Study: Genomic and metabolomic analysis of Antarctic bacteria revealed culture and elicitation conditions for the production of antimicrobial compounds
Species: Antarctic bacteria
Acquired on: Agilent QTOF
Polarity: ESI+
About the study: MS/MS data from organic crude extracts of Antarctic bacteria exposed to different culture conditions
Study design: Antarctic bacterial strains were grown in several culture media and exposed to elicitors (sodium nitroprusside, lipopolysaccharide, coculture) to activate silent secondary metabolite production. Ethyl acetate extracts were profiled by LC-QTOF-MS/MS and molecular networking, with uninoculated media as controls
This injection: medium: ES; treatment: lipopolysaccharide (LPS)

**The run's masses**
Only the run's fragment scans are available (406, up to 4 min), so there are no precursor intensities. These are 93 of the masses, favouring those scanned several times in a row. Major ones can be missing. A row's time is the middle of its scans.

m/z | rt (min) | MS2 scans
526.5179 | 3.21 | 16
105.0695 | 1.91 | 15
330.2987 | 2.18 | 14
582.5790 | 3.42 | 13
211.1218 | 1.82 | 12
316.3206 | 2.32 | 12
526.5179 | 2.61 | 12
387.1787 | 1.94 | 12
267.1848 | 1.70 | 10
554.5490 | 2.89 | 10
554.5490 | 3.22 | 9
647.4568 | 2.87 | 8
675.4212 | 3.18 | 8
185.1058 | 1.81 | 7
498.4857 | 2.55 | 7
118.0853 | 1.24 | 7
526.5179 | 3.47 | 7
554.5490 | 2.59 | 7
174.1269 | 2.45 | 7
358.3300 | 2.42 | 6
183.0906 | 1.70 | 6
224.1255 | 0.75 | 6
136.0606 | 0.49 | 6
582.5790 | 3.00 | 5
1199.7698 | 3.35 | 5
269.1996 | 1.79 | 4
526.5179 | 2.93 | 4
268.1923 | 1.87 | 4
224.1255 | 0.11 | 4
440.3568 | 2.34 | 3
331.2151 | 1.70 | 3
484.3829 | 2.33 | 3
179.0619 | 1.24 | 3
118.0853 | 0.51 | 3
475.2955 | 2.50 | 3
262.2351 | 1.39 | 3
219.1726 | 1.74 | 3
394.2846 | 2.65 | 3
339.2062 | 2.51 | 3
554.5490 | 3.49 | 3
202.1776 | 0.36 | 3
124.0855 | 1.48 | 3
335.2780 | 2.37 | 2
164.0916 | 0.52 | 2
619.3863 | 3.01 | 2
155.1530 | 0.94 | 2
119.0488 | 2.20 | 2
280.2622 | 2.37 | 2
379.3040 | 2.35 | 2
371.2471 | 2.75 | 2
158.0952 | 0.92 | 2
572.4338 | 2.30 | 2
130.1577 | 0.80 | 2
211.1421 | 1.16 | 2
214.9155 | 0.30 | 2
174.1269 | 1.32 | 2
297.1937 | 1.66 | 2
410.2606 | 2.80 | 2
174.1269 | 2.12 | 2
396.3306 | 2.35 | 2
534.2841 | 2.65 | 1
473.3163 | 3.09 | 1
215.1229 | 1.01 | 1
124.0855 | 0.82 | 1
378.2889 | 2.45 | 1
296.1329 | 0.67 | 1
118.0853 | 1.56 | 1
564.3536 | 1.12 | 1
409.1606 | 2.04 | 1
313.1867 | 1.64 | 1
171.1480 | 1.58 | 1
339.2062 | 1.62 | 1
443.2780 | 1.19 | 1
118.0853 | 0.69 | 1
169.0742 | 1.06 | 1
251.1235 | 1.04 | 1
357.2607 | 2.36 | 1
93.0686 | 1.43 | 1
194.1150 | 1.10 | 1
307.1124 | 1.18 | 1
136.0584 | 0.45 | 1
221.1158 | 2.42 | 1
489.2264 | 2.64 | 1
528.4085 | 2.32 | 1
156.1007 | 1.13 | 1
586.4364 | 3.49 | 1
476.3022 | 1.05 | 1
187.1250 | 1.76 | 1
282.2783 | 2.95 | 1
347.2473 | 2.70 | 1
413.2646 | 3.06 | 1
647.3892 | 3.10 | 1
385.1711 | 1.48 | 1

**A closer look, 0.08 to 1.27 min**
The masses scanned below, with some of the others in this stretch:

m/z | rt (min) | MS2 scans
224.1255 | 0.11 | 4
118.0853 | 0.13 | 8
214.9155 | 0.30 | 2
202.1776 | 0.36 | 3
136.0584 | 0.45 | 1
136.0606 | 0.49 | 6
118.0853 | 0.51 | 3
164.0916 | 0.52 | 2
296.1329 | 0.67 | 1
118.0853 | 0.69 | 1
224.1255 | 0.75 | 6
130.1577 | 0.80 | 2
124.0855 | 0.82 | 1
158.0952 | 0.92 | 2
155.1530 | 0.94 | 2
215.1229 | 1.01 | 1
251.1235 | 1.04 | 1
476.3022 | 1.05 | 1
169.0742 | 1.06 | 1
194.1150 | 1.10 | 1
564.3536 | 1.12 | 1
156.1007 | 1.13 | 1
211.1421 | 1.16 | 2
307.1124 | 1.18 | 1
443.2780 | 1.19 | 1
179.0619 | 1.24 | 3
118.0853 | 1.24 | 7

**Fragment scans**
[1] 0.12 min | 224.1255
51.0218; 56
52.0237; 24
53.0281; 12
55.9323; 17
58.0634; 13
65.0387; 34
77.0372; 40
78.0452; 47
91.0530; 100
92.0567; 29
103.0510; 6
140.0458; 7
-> Best ion formula, uncertain: C12H18NO3+. This scan alone may not settle the call. Estimated probability 0.77.
Assigned peaks:
51.0218 = C4H3+
58.0634 = C3H8N+
65.0387 = C5H5+
77.0372 = C6H5+
91.0530 = C7H7+

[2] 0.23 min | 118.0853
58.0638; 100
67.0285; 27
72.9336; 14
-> Composition C5H12NO2+; not identified further. Estimated probability 0.94.
Assigned peaks:
58.0638 = C3H8N+ (loss of C2H4O2)

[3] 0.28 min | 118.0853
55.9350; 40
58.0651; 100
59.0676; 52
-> Best ion formula, uncertain: C5H12NO2+. Estimated probability 0.85.
Assigned peaks:
58.0651 = C3H8N+ (loss of C2H4O2)

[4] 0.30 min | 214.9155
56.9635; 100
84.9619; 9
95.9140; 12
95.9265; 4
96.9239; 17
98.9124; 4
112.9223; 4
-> Reads as inorganic or metal-containing ion. Estimated probability 0.80.

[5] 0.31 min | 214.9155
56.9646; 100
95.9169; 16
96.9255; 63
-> Reads as inorganic or metal-containing ion. Estimated probability 0.80.

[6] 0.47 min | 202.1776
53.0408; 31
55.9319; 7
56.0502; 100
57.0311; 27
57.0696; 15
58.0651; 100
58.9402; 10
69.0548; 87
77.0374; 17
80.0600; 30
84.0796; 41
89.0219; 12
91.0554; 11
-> Best ion formula, uncertain: C11H24NO2+. This scan alone may not settle the call. Estimated probability 0.67.
Assigned peaks:
56.0502 = C3H6N+
57.0696 = C4H9+
58.0651 = C3H8N+
77.0374 = C6H5+
84.0796 = C5H10N+
91.0554 = C7H7+
Possible structures for C11H23NO2 [M+H]+ (probability):
0.15 4-Hydroxy-1-(2-hydroxyethyl)-2,2,6,6-tetramethylpiperidine, CC1(C)CC(O)CC(C)(C)N1CCO
0.85 other

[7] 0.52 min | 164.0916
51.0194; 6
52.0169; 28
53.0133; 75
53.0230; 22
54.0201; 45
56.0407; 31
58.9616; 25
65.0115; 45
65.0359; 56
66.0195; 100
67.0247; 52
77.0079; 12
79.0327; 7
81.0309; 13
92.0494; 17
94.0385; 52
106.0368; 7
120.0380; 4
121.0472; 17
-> Likely formula C7H9N5 ([M+H]+, ion C7H10N5+). Estimated probability 0.76.
Assigned peaks:
52.0169 = C3H2N+
53.0133 = C2HN2+
94.0385 = C4H4N3+ (loss of C3H6N2)
Possible structures for C7H9N5 [M+H]+ (probability):
0.39 6-dimethylaminopurine, CN(C)c1ncnc2nc[nH]c12
0.61 other

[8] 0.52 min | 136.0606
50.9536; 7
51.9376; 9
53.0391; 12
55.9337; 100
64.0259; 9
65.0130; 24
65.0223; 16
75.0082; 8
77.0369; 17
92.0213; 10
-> Composition C5H6N5+; not identified further. This scan alone may not settle the call. Some main peaks are unassigned, so the spectrum may be mixed.

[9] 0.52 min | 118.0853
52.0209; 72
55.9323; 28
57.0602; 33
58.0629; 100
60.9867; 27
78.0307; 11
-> Composition C5H12NO2+; not identified further. This scan alone may not settle the call. Some main peaks are unassigned, so the spectrum may be mixed.

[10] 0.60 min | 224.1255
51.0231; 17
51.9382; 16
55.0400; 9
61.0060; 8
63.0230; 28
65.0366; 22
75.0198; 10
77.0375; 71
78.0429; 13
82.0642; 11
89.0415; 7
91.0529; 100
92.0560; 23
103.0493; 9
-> Composition C12H18NO3+; not identified further. This scan alone may not settle the call. Estimated probability 0.93.
Assigned peaks:
51.0231 = C4H3+
63.0230 = C5H3+
77.0375 = C6H5+
82.0642 = C5H8N+
91.0529 = C7H7+

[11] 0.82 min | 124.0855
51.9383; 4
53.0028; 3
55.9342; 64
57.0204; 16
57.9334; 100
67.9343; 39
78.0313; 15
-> Reads as inorganic or metal-containing ion. Estimated probability 0.80.

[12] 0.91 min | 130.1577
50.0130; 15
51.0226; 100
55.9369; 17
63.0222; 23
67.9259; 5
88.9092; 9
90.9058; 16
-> Composition C8H20N+; not identified further. This scan alone may not settle the call.

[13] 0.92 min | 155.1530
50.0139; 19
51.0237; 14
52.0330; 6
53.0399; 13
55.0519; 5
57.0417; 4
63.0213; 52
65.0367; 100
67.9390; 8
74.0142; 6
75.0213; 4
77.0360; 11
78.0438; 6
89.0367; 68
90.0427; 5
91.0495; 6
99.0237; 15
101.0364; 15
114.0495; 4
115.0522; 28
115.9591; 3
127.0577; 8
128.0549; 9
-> Composition C9H19N2+; not identified further. This scan alone may not settle the call. Some main peaks are unassigned, so the spectrum may be mixed.

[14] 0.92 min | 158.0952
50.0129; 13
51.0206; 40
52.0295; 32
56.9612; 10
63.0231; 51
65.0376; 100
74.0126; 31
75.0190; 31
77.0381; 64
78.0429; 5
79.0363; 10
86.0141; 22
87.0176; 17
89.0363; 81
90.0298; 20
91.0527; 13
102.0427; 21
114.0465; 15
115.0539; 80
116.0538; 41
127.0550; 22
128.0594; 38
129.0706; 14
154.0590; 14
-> Small ions: 115.0539 C9H7+, 63.0231 C5H3+.

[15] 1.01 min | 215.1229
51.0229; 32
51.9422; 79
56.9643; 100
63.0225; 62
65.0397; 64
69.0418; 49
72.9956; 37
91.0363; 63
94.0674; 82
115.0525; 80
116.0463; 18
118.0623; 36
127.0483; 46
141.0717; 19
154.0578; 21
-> Small ions: 65.0397 C5H5+, 51.0229 C4H3+.

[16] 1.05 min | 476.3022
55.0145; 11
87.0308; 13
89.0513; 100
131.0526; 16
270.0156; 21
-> Best ion formula, uncertain: C20H46NO11+. This scan alone may not settle the call. Some main peaks are unassigned, so the spectrum may be mixed.

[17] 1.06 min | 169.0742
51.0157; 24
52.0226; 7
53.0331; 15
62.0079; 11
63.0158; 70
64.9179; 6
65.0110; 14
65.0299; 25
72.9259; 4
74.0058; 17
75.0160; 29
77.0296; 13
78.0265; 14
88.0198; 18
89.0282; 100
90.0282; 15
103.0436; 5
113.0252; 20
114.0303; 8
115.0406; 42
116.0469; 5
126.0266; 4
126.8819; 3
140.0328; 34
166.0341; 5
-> Composition C11H9N2+; not identified further. This scan alone may not settle the call. Some main peaks are unassigned, so the spectrum may be mixed.

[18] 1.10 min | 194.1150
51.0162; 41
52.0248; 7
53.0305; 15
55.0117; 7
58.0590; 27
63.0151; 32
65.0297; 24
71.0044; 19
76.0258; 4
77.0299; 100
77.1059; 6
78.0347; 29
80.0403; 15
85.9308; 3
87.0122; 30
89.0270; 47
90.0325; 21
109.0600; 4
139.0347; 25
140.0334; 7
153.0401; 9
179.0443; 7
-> Best ion formula, uncertain: C11H16NO2+. This scan alone may not settle the call. Some main peaks are unassigned, so the spectrum may be mixed.

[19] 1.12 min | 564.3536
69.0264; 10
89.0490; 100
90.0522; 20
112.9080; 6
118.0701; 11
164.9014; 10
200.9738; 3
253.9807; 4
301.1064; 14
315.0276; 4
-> Composition C24H54NO13+; not identified further. This scan alone may not settle the call. Some main peaks are unassigned, so the spectrum may be mixed.

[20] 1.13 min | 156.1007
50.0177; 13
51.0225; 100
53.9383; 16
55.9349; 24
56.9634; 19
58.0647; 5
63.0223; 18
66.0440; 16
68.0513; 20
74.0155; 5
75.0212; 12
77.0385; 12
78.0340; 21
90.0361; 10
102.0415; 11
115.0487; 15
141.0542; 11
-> Best ion formula, uncertain: C8H14NO2+. Estimated probability 0.79.
Assigned peaks:
51.0225 = C4H3+
58.0647 = C3H8N+ (loss of C5H6O2)
63.0223 = C5H3+
77.0385 = C6H5+
78.0340 = C5H4N+

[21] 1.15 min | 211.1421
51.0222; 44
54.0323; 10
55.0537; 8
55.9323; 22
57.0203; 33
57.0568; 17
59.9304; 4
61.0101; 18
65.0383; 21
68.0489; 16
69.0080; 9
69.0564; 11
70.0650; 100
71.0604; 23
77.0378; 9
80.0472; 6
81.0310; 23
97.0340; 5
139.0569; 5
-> Best ion formula, uncertain: C11H19N2O2+. Estimated probability 0.76.
Assigned peaks:
51.0222 = C4H3+
54.0323 = C3H4N+
55.0537 = C4H7+
65.0383 = C5H5+
68.0489 = C4H6N+
69.0080 = C2HN2O+
70.0650 = C4H8N+
71.0604 = C3H7N2+
77.0378 = C6H5+

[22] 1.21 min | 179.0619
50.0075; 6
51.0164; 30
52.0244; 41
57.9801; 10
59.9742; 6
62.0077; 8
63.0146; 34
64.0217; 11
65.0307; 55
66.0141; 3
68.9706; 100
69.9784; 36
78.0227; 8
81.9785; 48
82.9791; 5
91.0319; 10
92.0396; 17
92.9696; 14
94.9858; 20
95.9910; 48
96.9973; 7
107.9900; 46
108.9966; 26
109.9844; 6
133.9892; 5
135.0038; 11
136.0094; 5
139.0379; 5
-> Best ion formula, uncertain: C9H11N2S+. This scan alone may not settle the call. Some main peaks are unassigned, so the spectrum may be mixed.

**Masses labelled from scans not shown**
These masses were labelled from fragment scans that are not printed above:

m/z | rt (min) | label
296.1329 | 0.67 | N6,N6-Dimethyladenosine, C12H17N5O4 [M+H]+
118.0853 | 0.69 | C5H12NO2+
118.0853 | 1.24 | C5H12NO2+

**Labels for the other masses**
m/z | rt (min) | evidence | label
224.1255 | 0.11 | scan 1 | tentatively C12H18NO3+
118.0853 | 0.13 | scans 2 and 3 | C5H12NO2+
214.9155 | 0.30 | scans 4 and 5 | probably an inorganic or metal-containing ion
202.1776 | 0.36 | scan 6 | tentatively C11H24NO2+
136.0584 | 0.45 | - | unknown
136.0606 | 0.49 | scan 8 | probably C5H6N5+ (the spectrum may be mixed)
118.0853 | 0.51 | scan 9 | probably C5H12NO2+ (the spectrum may be mixed)
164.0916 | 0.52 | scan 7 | probably C7H9N5 [M+H]+
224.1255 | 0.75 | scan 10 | probably C12H18NO3+
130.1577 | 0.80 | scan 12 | probably C8H20N+
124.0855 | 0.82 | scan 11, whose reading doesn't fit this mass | unknown
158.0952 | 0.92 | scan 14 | unknown
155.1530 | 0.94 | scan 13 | probably C9H19N2+ (the spectrum may be mixed)
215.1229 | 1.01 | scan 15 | unknown
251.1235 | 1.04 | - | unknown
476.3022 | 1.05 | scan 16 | tentatively C20H46NO11+ (the spectrum may be mixed)
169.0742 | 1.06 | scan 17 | probably C11H9N2+ (the spectrum may be mixed)
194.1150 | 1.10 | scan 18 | tentatively C11H16NO2+ (the spectrum may be mixed)
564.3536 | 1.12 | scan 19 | probably C24H54NO13+ (the spectrum may be mixed)
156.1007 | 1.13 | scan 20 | tentatively C8H14NO2+
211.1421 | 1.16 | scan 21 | tentatively C11H19N2O2+
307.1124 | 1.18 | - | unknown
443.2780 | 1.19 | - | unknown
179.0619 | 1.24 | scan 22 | tentatively C9H11N2S+ (the spectrum may be mixed)